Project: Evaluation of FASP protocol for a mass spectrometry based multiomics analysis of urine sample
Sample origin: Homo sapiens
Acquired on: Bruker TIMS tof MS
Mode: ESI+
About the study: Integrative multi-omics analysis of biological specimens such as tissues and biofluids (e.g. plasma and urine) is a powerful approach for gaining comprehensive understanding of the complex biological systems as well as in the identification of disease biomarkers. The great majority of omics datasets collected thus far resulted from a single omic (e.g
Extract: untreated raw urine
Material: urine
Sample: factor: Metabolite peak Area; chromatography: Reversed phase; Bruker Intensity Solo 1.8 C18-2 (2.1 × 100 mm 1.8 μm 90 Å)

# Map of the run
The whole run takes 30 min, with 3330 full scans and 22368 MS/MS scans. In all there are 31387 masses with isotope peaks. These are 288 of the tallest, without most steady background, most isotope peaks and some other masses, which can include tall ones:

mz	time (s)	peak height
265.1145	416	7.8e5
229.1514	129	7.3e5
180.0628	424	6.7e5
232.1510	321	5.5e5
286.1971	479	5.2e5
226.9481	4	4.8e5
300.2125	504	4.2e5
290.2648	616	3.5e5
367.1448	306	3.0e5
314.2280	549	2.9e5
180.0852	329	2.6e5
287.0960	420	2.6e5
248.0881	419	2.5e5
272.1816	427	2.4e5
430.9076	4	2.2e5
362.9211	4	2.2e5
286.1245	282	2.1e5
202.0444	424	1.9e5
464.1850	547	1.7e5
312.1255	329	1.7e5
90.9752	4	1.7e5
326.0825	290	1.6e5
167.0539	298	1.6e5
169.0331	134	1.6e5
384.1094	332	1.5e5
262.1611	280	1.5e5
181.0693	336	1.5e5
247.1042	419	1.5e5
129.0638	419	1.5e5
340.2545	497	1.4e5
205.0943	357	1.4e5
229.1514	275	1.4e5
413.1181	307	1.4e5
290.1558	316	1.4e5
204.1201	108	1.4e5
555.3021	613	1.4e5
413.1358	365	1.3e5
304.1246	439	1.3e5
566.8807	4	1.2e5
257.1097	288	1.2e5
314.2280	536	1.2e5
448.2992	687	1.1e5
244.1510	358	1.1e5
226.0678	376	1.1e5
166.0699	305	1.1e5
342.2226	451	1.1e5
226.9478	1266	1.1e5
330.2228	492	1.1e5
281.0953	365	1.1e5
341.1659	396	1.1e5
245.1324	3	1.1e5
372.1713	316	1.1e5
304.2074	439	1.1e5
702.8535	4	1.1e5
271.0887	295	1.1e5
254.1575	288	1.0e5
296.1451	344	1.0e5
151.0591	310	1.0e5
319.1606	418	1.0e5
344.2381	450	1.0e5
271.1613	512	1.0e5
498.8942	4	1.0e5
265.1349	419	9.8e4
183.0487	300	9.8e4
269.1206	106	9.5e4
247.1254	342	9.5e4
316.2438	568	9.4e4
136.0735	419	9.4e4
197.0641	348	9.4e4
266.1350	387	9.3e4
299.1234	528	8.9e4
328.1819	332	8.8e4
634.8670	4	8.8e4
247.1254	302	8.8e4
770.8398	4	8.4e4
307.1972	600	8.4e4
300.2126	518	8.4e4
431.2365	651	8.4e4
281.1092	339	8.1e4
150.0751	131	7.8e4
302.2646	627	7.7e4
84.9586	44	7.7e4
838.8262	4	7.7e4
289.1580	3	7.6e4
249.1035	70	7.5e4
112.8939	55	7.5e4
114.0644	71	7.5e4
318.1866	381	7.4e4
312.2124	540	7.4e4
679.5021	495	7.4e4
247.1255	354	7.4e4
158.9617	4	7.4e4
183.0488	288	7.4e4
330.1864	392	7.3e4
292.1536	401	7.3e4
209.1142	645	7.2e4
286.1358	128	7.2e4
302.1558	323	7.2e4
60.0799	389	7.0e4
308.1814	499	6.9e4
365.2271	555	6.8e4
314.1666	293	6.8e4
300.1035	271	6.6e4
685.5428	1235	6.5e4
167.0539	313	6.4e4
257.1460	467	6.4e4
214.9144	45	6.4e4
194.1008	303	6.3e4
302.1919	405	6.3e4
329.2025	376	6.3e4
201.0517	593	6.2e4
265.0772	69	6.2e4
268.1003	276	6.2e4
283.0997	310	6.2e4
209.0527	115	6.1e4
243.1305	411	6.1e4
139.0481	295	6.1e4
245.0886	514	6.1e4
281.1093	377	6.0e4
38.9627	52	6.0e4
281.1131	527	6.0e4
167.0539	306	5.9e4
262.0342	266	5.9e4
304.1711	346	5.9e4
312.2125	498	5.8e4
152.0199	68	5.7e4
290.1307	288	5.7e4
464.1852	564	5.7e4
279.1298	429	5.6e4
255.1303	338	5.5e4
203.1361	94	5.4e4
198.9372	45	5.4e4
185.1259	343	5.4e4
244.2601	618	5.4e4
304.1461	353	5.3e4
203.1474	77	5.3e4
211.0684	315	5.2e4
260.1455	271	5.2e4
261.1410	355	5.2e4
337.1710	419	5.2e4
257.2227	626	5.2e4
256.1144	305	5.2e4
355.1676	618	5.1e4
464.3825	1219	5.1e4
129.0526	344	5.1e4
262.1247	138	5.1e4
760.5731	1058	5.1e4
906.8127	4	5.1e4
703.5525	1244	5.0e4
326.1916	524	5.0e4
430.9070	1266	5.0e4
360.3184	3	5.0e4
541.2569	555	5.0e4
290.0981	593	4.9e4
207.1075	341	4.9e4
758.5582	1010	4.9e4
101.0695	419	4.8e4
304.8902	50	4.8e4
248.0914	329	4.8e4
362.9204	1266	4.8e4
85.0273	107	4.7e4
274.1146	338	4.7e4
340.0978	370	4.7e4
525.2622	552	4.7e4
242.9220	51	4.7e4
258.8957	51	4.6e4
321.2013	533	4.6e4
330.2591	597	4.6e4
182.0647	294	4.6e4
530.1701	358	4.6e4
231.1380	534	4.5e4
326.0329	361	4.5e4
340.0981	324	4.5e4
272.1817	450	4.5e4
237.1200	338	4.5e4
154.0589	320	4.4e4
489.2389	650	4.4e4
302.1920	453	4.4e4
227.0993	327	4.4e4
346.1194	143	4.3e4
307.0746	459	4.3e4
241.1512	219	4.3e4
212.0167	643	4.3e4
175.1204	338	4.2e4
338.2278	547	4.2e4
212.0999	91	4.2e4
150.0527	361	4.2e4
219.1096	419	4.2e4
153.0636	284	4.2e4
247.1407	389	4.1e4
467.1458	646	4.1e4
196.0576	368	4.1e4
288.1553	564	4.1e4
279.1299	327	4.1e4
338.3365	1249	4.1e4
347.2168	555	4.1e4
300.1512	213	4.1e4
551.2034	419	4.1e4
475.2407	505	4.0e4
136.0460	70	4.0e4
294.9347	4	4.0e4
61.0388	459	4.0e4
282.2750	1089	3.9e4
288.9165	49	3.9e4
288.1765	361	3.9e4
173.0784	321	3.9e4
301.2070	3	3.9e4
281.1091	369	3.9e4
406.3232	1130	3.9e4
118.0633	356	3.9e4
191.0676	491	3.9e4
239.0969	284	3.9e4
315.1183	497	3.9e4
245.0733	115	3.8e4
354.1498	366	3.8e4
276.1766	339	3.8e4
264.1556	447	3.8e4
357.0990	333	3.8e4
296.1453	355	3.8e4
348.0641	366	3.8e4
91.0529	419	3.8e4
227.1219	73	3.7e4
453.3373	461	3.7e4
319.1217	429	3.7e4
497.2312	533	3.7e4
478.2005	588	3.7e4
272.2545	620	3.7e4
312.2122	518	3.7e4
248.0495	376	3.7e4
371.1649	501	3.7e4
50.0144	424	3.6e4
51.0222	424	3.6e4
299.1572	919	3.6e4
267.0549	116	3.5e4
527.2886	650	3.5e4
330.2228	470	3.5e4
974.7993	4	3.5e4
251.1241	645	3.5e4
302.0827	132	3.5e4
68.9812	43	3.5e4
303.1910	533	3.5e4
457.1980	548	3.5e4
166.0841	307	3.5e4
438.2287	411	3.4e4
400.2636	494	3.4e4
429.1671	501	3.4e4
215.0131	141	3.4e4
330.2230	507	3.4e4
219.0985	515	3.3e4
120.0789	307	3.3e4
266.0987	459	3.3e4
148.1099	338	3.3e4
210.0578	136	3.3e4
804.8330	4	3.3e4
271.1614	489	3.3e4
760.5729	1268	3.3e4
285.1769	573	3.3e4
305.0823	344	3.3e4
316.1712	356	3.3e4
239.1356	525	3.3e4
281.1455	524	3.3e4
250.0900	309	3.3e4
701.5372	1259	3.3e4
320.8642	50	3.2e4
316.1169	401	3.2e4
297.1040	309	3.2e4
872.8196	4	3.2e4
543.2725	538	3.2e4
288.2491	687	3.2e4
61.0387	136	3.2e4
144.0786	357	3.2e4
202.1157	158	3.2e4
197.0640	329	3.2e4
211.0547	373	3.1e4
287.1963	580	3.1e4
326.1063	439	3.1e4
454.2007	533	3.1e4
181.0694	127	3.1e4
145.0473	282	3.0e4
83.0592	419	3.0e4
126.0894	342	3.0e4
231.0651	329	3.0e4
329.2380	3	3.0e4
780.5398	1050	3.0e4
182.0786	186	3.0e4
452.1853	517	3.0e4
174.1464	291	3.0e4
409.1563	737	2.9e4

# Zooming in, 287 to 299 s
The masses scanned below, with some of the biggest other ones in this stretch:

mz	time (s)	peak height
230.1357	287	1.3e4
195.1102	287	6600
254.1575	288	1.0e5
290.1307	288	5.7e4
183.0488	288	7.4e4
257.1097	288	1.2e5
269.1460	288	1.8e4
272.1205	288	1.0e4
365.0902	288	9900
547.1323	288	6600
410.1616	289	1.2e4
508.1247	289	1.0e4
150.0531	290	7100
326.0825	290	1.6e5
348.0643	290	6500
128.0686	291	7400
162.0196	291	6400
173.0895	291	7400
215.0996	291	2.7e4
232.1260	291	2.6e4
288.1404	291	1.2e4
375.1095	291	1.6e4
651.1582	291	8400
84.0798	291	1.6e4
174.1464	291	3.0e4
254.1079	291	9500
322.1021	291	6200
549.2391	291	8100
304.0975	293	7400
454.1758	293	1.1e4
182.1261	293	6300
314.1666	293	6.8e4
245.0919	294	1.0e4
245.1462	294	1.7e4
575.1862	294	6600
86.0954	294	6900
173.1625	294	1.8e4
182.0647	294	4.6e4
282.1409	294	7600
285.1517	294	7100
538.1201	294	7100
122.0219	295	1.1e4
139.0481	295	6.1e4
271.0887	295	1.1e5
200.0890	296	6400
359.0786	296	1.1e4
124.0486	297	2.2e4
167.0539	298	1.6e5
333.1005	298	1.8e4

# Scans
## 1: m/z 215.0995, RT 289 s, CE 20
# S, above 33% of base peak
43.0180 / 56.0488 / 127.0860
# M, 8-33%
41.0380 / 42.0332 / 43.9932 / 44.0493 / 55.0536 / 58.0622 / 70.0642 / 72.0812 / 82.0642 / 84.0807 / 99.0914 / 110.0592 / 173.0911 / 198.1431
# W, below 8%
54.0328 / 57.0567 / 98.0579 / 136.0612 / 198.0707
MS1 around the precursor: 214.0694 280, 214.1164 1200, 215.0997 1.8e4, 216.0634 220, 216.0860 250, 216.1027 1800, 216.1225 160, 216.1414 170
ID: Best ion formula, uncertain: C9H15N2O4+. Another ion of the same compound would help confirm this.
Fragment ions:
173.0911 C7H13N2O3+ (loss of C2H2O)
136.0612 C4H10NO4+ (loss of C5H5N)
127.0860 C6H11N2O+ (loss of C3H4O3)
110.0592 C6H8NO+ (loss of C3H7NO3)
99.0914 C5H11N2+ (loss of C4H4O4)
98.0579 C5H8NO+ (loss of C4H7NO3)
84.0807 C5H10N+ (loss of C4H5NO4)
82.0642 C5H8N+ (loss of C4H7NO4)
72.0812 C4H10N+ (loss of C5H5NO4)
70.0642 C4H8N+ (loss of C5H7NO4)
56.0488 C3H6N+ (loss of C6H9NO4)
55.0536 C4H7+ (loss of C5H8N2O4)
54.0328 C3H4N+ (loss of C6H11NO4)
44.0493 C2H6N+ (loss of C7H9NO4)
43.0180 C2H3O+ (loss of C7H12N2O3)
42.0332 C2H4N+ (loss of C7H11NO4)
41.0380 C3H5+ (loss of C6H10N2O4)

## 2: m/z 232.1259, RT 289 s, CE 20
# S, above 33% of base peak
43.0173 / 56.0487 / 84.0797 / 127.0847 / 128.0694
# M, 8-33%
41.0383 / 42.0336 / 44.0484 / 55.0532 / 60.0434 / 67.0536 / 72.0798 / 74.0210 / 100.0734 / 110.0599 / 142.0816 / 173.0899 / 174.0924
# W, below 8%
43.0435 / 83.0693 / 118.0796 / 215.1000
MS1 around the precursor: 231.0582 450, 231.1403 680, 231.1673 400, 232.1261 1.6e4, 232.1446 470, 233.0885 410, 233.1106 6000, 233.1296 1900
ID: [M+H]+ of C9H17N3O4; a weak lead is N-acetylhomocitrulline, CC(=O)NC(CCCCNC(N)=O)C(=O)O or something close to it. Likely class: Carboxylic acids and derivatives.
Fragment ions:
215.1000 C9H15N2O4+ (loss of NH3)
173.0899 C7H13N2O3+ (loss of C2H5NO)
128.0694 C6H10NO2+ (loss of C3H8N2O2)
127.0847 C6H11N2O+ (loss of C3H7NO3)
110.0599 C6H8NO+ (loss of C3H10N2O3)
100.0734 C5H10NO+ (loss of C4H8N2O3)
84.0797 C5H10N+ (loss of C4H8N2O4)
72.0798 C4H10N+ (loss of C5H8N2O4)
67.0536 C5H7+ (loss of C4H11N3O4)
60.0434 C2H6NO+ (loss of C7H12N2O3)
56.0487 C3H6N+ (loss of C6H12N2O4)
55.0532 C4H7+ (loss of C5H11N3O4)
44.0484 C2H6N+ (loss of C7H12N2O4)
43.0173 C2H3O+ (loss of C7H15N3O3)
42.0336 C2H4N+ (loss of C7H14N2O4)
41.0383 C3H5+ (loss of C6H13N3O4)
Ranked candidates for C9H17N3O4 [M+H]+:
N-acetylhomocitrulline, CC(=O)NC(CCCCNC(N)=O)C(=O)O (41%)
CC(=O)NC(=O)NCCCCC(N)C(=O)O (in silico) (4%)
none of these (55%)

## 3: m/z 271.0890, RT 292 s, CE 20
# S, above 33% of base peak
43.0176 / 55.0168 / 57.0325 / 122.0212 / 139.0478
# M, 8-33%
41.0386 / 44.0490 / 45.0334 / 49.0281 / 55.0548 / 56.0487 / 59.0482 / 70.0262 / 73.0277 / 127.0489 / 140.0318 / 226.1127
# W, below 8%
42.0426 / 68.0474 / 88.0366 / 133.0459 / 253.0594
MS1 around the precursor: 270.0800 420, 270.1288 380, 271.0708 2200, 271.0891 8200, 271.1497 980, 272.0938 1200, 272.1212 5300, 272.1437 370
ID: Ion C11H15N2O6+, likely [M+H]+ of C11H14N2O6; structure open.
Fragment ions:
140.0318 C6H6NO3+ (loss of C5H9NO3)
139.0478 C6H7N2O2+ (loss of C5H8O4)
127.0489 C5H7N2O2+ (loss of C6H8O4)
122.0212 C6H4NO2+ (loss of C5H11NO4)
73.0277 C3H5O2+ (loss of C8H10N2O4)
68.0474 C4H6N+
59.0482 C3H7O+
57.0325 C3H5O+
56.0487 C3H6N+
55.0548 C4H7+
55.0168 C3H3O+
49.0281 CH5O2+
45.0334 C2H5O+
44.0490 C2H6N+
43.0176 C2H3O+
41.0386 C3H5+

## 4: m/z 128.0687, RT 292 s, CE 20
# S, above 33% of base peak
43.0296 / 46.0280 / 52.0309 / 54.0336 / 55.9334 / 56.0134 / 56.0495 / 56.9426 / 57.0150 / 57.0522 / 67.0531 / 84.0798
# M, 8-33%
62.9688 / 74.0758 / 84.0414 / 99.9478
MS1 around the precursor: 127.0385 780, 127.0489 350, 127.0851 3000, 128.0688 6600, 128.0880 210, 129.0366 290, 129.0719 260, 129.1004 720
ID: Comes out with scan 2, which has this ion among its fragments, so it may be a piece broken off in the ion source. Going by this scan only: Best ion formula, uncertain: C6H10NO2+. Possibly formed in the source.
Fragment ions:
84.0798 C5H10N+ (loss of CO2)
67.0531 C5H7+ (loss of CH3NO2)
56.0495 C3H6N+ (loss of C3H4O2)
56.0134 C2H2NO+ (loss of C4H8O)
54.0336 C3H4N+ (loss of C3H6O2)
46.0280 CH4NO+ (loss of C5H6O)

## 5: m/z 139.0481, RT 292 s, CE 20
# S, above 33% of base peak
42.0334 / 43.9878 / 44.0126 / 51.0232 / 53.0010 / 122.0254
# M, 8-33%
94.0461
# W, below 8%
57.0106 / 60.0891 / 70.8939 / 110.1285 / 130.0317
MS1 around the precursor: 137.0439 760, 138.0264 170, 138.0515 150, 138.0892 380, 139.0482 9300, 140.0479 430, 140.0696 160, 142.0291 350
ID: Best ion formula, uncertain: C6H7N2O2+. A better scan would help confirm this.
Fragment ions:
53.0010 C3HO+ (loss of C3H6N2O)
51.0232 C4H3+ (loss of C2H4N2O2)
44.0126 CH2NO+ (loss of C5H5NO)
42.0334 C2H4N+ (loss of C4H3NO2)

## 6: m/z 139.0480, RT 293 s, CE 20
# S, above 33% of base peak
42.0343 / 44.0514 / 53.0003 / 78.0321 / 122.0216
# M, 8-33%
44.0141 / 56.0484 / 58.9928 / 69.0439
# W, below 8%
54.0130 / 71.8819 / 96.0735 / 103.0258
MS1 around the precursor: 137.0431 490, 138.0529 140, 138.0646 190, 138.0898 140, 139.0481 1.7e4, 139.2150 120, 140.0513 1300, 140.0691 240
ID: Ion C6H7N2O2+, likely [M+H]+ of C6H6N2O2; structure open. A better scan would help confirm this.
Fragment ions:
122.0216 C6H4NO2+ (loss of NH3)
78.0321 C5H4N+ (loss of CH3NO2)
69.0439 C3H5N2+ (loss of C3H2O2)
56.0484 C3H6N+ (loss of C3HNO2)
53.0003 C3HO+ (loss of C3H6N2O)
44.0141 CH2NO+ (loss of C5H5NO)
42.0343 C2H4N+ (loss of C4H3NO2)
Ranked candidates for C6H6N2O2 [M+H]+:
6-aminonicotinic acid, Nc1ccc(C(=O)O)cn1 (31%)
4-aminonicotinic acid, Nc1ccncc1C(=O)O (7%)
2-aminonicotinic acid, Nc1ncccc1C(=O)O (4%)
none of these (58%)

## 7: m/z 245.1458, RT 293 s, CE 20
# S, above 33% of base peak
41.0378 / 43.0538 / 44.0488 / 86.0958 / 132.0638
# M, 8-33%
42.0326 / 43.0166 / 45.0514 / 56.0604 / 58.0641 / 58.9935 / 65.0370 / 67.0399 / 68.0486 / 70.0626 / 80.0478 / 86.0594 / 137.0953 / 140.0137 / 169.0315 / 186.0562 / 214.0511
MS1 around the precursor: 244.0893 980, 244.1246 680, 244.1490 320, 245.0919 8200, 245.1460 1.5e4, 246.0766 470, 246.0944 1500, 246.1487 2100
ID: Best ion formula, uncertain: C11H21N2O4+. A better scan would help confirm this.
Fragment ions:
137.0953 C9H13O+ (loss of C2H8N2O3)
132.0638 C5H10NO3+ (loss of C6H11NO)
86.0958 C5H12N+ (loss of C6H9NO4)
86.0594 C4H8NO+ (loss of C7H13NO3)
80.0478 C5H6N+ (loss of C6H15NO4)
68.0486 C4H6N+ (loss of C7H15NO4)
65.0370 C5H5+ (loss of C6H16N2O4)
58.0641 C3H8N+ (loss of C8H13NO4)
44.0488 C2H6N+
43.0538 C3H7+
43.0166 C2H3O+
42.0326 C2H4N+
41.0378 C3H5+
Ranked candidates for C11H20N2O4 [M+H]+:
CC(C)CC(N)C(=O)N1CC(O)CC1C(=O)O (9%)
isoleucyl-hydroxyproline, CCC(C)C(N)C(=O)N1CC(O)CC1C(=O)O (9%)
none of these (82%)

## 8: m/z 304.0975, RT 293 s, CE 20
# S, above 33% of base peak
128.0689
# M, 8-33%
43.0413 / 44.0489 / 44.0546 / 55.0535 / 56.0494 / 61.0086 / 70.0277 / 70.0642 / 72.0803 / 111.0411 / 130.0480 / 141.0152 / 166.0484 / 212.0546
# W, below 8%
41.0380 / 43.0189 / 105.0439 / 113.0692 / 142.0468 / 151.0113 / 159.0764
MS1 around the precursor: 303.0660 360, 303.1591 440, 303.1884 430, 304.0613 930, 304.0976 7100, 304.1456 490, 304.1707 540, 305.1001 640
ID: Mass differences fit C6H8O6 to 128.0689. Small ions: 72.0803 C4H10N+, 70.0642 C4H8N+, 70.0277 C3H4NO+, 56.0494 C3H6N+, 55.0535 C4H7+, 44.0489 C2H6N+, 43.0189 C2H3O+, 41.0380 C3H5+.

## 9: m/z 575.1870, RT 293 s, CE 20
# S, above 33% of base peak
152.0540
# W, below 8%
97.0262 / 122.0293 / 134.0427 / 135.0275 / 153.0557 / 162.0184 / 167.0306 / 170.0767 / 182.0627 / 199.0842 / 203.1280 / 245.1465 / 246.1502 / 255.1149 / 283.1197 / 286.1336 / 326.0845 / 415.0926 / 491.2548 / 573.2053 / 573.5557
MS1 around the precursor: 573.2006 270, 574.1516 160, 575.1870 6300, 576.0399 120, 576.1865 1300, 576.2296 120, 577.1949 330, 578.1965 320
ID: Best ion formula, uncertain: C32H31O10+. This spectrum alone may not be enough to confirm it.

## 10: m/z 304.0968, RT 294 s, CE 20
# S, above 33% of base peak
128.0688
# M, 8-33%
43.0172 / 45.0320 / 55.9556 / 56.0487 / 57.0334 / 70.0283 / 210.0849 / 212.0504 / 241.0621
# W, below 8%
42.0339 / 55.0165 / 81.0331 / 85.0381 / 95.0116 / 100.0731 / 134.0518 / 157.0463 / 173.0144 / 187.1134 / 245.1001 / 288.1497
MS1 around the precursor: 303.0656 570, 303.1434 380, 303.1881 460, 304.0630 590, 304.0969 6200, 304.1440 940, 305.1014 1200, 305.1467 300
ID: Small ions: 85.0381 C3H5N2O+, 70.0283 C3H4NO+, 57.0334 C3H5O+, 56.0487 C3H6N+, 55.0165 C3H3O+, 45.0320 C2H5O+, 43.0172 C2H3O+, 42.0339 C2H4N+.

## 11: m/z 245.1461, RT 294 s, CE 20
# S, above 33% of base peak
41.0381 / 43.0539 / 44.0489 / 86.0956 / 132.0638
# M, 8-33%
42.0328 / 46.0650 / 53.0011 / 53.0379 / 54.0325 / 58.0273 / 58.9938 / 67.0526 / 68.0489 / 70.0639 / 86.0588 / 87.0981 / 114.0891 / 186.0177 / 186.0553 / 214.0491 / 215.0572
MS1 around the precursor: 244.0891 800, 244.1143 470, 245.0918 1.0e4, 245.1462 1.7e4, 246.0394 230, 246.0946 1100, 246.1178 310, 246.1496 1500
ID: Best ion formula, uncertain: C11H21N2O4+. Likely class: Carboxylic acids and derivatives. A better scan would help confirm this.
Fragment ions:
132.0638 C5H10NO3+ (loss of C6H11NO)
114.0891 C6H12NO+ (loss of C5H9NO3)
86.0956 C5H12N+ (loss of C6H9NO4)
86.0588 C4H8NO+ (loss of C7H13NO3)
70.0639 C4H8N+ (loss of C7H13NO4)
68.0489 C4H6N+ (loss of C7H15NO4)
67.0526 C5H7+ (loss of C6H14N2O4)
58.0273 C2H4NO+ (loss of C9H17NO3)
54.0325 C3H4N+ (loss of C8H17NO4)
53.0379 C4H5+ (loss of C7H16N2O4)
53.0011 C3HO+ (loss of C8H20N2O3)
46.0650 C2H8N+ (loss of C9H13NO4)
44.0489 C2H6N+
43.0539 C3H7+
42.0328 C2H4N+
41.0381 C3H5+
Ranked candidates for C11H20N2O4 [M+H]+:
CC(C)CC(N)C(=O)N1CC(O)CC1C(=O)O (15%)
isoleucyl-hydroxyproline, CCC(C)C(N)C(=O)N1CC(O)CC1C(=O)O (12%)
none of these (73%)

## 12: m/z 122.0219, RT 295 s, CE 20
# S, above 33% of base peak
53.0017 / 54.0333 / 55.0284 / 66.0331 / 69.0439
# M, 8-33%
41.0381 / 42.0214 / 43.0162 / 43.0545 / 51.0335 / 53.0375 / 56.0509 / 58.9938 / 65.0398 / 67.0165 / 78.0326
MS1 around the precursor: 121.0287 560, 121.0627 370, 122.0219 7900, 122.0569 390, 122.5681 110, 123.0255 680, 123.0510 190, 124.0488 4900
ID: Appears at about the same time as scan 6, and the two masses fit one molecule, C6H6N2O2, as [M+H]+ there and [M+H-NH3]+ here. That would make the ion C6H4NO2+.
Fragment ions:
78.0326 C5H4N+ (loss of CO2)
67.0165 C4H3O+ (loss of C2HNO)
66.0331 C4H4N+ (loss of C2O2)
53.0017 C3HO+ (loss of C3H3NO)

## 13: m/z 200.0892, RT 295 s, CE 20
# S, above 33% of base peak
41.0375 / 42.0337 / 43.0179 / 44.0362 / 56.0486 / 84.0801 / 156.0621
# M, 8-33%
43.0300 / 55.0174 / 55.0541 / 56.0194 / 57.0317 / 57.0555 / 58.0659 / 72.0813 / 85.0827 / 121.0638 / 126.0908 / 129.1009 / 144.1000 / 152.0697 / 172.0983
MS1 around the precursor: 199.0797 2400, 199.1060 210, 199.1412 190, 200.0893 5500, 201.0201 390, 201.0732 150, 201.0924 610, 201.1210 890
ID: Best ion formula, uncertain: C9H14NO4+. A better scan would help confirm this.
Fragment ions:
152.0697 C8H10NO2+ (loss of CH4O2)
144.1000 C7H14NO2+ (loss of C2O2)
126.0908 C7H12NO+ (loss of C2H2O3)
121.0638 C8H9O+ (loss of CH5NO3)
84.0801 C5H10N+ (loss of C4H4O4)
72.0813 C4H10N+ (loss of C5H4O4)
58.0659 C3H8N+ (loss of C6H6O4)
57.0317 C3H5O+ (loss of C6H9NO3)
56.0486 C3H6N+ (loss of C6H8O4)
55.0541 C4H7+ (loss of C5H7NO4)
55.0174 C3H3O+ (loss of C6H11NO3)
43.0179 C2H3O+ (loss of C7H11NO3)
42.0337 C2H4N+ (loss of C7H10O4)
41.0375 C3H5+ (loss of C6H9NO4)

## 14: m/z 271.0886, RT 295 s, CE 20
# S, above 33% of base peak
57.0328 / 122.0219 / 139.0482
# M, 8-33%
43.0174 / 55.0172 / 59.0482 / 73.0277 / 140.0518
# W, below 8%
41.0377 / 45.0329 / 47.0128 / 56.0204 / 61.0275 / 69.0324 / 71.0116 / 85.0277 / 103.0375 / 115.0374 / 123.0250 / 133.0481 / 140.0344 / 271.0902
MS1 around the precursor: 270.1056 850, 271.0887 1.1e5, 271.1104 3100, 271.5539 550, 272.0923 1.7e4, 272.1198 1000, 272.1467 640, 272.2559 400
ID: Ion C11H15N2O6+, likely [M+H]+ of C11H14N2O6; structure open.
Fragment ions:
271.0902 C11H15N2O6+ precursor
140.0344 C6H6NO3+ (loss of C5H9NO3)
139.0482 C6H7N2O2+ (loss of C5H8O4)
122.0219 C6H4NO2+ (loss of C5H11NO4)
115.0374 C5H7O3+ (loss of C6H8N2O3)
85.0277 C4H5O2+ (loss of C7H10N2O4)
73.0277 C3H5O2+ (loss of C8H10N2O4)
71.0116 C3H3O2+
69.0324 C4H5O+
61.0275 C2H5O2+
59.0482 C3H7O+
57.0328 C3H5O+
55.0172 C3H3O+
45.0329 C2H5O+
43.0174 C2H3O+

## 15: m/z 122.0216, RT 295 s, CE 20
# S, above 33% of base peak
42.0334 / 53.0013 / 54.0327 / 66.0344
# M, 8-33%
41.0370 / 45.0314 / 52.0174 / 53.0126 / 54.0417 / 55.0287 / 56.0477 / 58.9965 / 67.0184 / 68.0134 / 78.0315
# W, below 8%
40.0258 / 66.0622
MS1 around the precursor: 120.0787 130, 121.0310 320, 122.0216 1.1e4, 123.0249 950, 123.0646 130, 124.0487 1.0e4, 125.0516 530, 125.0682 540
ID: Appears at about the same time as scan 6, and together they fit one molecule, C6H6N2O2, as [M+H]+ there and [M+H-NH3]+ here. So this ion is probably C6H4NO2+.
Fragment ions:
78.0315 C5H4N+ (loss of CO2)
68.0134 C3H2NO+ (loss of C3H2O)
67.0184 C4H3O+ (loss of C2HNO)
66.0344 C4H4N+ (loss of C2O2)
53.0013 C3HO+ (loss of C3H3NO)
52.0174 C3H2N+ (loss of C3H2O2)

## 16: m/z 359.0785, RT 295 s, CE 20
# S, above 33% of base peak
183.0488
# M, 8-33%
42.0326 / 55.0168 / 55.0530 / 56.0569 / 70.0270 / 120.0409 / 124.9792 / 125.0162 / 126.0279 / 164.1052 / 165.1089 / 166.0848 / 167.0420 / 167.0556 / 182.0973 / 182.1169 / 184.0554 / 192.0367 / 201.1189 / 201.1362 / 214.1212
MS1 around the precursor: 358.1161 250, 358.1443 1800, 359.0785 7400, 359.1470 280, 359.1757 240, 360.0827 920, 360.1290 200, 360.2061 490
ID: Mass differences fit C6H8O6 to 183.0488. Small ions: 70.0270 C3H4NO+, 55.0530 C4H7+, 55.0168 C3H3O+, 42.0326 C2H4N+.

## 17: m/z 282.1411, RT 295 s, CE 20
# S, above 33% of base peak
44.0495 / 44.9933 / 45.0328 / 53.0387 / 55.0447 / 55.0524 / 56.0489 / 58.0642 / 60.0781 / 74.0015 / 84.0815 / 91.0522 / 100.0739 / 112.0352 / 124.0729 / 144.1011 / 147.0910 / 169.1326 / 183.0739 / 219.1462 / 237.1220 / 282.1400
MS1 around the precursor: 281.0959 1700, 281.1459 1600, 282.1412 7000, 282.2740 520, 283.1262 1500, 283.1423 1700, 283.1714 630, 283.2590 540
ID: Mass differences fit CH3NO to 237.1220. Small ions: 84.0815 C5H10N+, 58.0642 C3H8N+, 56.0489 C3H6N+, 55.0524 C4H7+, 45.0328 C2H5O+, 44.0495 C2H6N+.

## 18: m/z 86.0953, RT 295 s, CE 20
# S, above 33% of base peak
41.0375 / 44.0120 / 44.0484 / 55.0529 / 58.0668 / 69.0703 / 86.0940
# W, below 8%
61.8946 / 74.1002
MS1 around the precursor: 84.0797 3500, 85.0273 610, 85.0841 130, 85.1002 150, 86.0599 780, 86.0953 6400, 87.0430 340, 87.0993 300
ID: Ion formula C5H12N+; adduct and structure open.
Fragment ions:
69.0703 C5H9+ (loss of NH3)
55.0529 C4H7+ (loss of CH5N)
44.0484 C2H6N+ (loss of C3H6)
41.0375 C3H5+ (loss of C2H7N)

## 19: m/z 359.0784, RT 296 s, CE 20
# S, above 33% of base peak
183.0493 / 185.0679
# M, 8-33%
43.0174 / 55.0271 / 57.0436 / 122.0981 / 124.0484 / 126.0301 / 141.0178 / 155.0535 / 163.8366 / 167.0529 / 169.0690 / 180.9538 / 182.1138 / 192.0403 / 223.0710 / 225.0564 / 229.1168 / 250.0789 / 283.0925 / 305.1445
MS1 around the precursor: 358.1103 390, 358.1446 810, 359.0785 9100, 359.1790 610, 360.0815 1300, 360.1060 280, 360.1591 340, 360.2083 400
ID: Mass differences fit C6H8O6 to 183.0493. Small ions: 57.0436 C2H5N2+, 55.0271 C2H3N2+, 43.0174 C2H3O+. Candidate ion formulas, none certain: C16H15N4O4S+, score 0.13.

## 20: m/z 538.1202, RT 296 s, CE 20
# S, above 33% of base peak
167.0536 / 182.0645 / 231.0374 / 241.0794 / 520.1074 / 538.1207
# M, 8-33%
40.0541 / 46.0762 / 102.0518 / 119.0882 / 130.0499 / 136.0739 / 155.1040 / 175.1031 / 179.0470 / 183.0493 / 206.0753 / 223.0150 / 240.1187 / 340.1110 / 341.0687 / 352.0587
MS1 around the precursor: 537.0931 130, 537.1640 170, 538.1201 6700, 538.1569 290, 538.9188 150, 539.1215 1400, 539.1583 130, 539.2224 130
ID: Mass differences fit H2O to 520.1074.

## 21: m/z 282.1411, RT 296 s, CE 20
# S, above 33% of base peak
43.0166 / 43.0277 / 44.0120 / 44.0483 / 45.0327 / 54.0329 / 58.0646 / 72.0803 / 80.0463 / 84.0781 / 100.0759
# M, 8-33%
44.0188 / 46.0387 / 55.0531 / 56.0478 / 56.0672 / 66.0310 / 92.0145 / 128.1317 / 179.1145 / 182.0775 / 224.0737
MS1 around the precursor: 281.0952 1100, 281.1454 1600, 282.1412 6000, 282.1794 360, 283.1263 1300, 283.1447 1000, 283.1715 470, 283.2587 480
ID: Small ions: 72.0803 C4H10N+, 58.0646 C3H8N+, 56.0478 C3H6N+, 55.0531 C4H7+, 54.0329 C3H4N+, 45.0327 C2H5O+, 44.0483 C2H6N+, 43.0166 C2H3O+.

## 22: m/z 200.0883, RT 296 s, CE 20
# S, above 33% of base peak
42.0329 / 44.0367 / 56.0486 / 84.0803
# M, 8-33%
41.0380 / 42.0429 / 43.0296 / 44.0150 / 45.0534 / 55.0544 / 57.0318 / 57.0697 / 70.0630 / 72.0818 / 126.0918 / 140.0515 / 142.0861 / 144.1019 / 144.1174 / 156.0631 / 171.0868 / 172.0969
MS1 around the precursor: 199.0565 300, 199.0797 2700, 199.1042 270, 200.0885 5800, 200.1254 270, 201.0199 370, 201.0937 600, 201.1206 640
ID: Best ion formula, uncertain: C9H14NO4+. A better scan would help confirm this.
Fragment ions:
172.0969 C8H14NO3+ (loss of CO)
156.0631 C7H10NO3+ (loss of C2H4O)
144.1019 C7H14NO2+ (loss of C2O2)
142.0861 C7H12NO2+ (loss of C2H2O2)
126.0918 C7H12NO+ (loss of C2H2O3)
84.0803 C5H10N+ (loss of C4H4O4)
72.0818 C4H10N+ (loss of C5H4O4)
70.0630 C4H8N+ (loss of C5H6O4)
57.0697 C4H9+ (loss of C5H5NO4)
57.0318 C3H5O+ (loss of C6H9NO3)
56.0486 C3H6N+ (loss of C6H8O4)
55.0544 C4H7+ (loss of C5H7NO4)
42.0329 C2H4N+ (loss of C7H10O4)
41.0380 C3H5+ (loss of C6H9NO4)

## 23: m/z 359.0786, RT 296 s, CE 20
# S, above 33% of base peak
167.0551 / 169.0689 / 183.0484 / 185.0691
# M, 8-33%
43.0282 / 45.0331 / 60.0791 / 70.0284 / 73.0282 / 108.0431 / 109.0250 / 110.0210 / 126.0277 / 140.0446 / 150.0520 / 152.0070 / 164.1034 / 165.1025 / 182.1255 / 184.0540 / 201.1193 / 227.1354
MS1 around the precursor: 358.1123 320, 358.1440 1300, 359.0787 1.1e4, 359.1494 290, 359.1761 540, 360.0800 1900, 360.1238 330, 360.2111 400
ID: Mass differences fit C6H8O6 to 183.0484. Small ions: 73.0282 C3H5O2+, 70.0284 C3H4NO+, 60.0791 C3H10N+, 45.0331 C2H5O+.

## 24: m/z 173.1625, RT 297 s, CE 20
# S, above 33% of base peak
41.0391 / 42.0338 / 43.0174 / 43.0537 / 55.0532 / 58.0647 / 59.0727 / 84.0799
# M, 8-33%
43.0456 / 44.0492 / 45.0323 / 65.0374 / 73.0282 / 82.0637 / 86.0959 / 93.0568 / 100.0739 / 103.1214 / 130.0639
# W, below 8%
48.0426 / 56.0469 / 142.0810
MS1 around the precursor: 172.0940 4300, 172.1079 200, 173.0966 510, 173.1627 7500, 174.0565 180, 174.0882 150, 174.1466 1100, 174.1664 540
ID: Ion formula C9H21N2O+; adduct and structure open. A better scan would help confirm this.
Fragment ions:
103.1214 C5H15N2+ (loss of C4H6O)
100.0739 C5H10NO+ (loss of C4H11N)
86.0959 C5H12N+ (loss of C4H9NO)
84.0799 C5H10N+ (loss of C4H11NO)
82.0637 C5H8N+
65.0374 C5H5+
58.0647 C3H8N+ (loss of C6H13NO)
55.0532 C4H7+ (loss of C5H14N2O)
45.0323 C2H5O+ (loss of C7H16N2)
44.0492 C2H6N+ (loss of C7H15NO)
43.0537 C3H7+ (loss of C6H14N2O)
43.0174 C2H3O+ (loss of C7H18N2)
42.0338 C2H4N+ (loss of C7H17NO)
41.0391 C3H5+ (loss of C6H16N2O)

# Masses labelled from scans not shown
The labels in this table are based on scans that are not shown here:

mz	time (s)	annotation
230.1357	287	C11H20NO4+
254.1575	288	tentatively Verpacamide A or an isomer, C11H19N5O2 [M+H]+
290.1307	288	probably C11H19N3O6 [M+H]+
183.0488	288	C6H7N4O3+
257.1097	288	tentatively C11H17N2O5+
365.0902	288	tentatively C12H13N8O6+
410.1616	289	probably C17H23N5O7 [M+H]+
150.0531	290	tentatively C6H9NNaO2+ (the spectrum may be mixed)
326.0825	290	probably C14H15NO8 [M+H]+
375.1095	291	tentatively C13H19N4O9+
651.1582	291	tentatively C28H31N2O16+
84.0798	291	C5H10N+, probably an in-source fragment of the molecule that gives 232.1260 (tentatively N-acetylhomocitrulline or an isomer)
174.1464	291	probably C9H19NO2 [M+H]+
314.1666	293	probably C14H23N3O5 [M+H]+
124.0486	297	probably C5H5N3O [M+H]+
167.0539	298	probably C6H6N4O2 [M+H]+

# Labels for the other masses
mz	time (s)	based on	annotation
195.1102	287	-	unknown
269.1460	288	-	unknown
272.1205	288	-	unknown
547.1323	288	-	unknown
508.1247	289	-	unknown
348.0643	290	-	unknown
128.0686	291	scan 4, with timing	C6H10NO2+, probably an in-source fragment of the molecule that gives 232.1260 (tentatively N-acetylhomocitrulline or an isomer)
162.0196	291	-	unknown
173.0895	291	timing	probably an in-source fragment of the molecule that gives 232.1260 (tentatively N-acetylhomocitrulline or an isomer)
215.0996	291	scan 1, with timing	probably [M+H-NH3]+ of the molecule that gives 232.1260 (tentatively N-acetylhomocitrulline or an isomer)
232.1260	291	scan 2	tentatively N-acetylhomocitrulline or an isomer, C9H17N3O4 [M+H]+
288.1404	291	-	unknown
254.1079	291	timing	probably [M+Na]+ of the molecule that gives 232.1260 (tentatively N-acetylhomocitrulline or an isomer)
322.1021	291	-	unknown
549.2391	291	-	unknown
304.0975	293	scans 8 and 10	unknown
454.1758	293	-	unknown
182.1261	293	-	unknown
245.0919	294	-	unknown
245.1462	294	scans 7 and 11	tentatively C11H21N2O4+
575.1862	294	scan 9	tentatively C32H31O10+
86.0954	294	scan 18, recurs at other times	C5H12N+ (perhaps background, or a peak's tail)
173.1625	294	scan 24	probably C9H21N2O+
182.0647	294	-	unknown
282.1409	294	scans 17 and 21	unknown
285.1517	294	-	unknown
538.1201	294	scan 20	unknown
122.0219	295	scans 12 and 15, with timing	probably [M+H-NH3]+ of the molecule that gives 139.0481 (C6H6N2O2)
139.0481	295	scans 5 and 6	probably C6H6N2O2 [M+H]+
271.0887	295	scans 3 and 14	probably C11H14N2O6 [M+H]+
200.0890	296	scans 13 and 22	tentatively C9H14NO4+
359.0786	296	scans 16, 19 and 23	unknown
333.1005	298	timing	probably [2M+H]+ of the molecule that gives 167.0539 (C6H6N4O2)

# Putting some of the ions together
- At 291 s, 6 masses probably come from one molecule, tentatively N-acetylhomocitrulline or an isomer (C9H17N3O4): 232.1260 [M+H]+, 254.1079 [M+Na]+, 215.0996 [M+H-NH3]+, 84.0798 fragment, 128.0686 fragment and 173.0895 fragment.
- At 295 s, 2 masses probably come from one molecule, C6H6N2O2: 139.0481 [M+H]+ and 122.0219 [M+H-NH3]+.
- At 298 s, 2 masses probably come from one molecule, C6H6N4O2: 167.0539 [M+H]+ and 333.1005 [2M+H]+.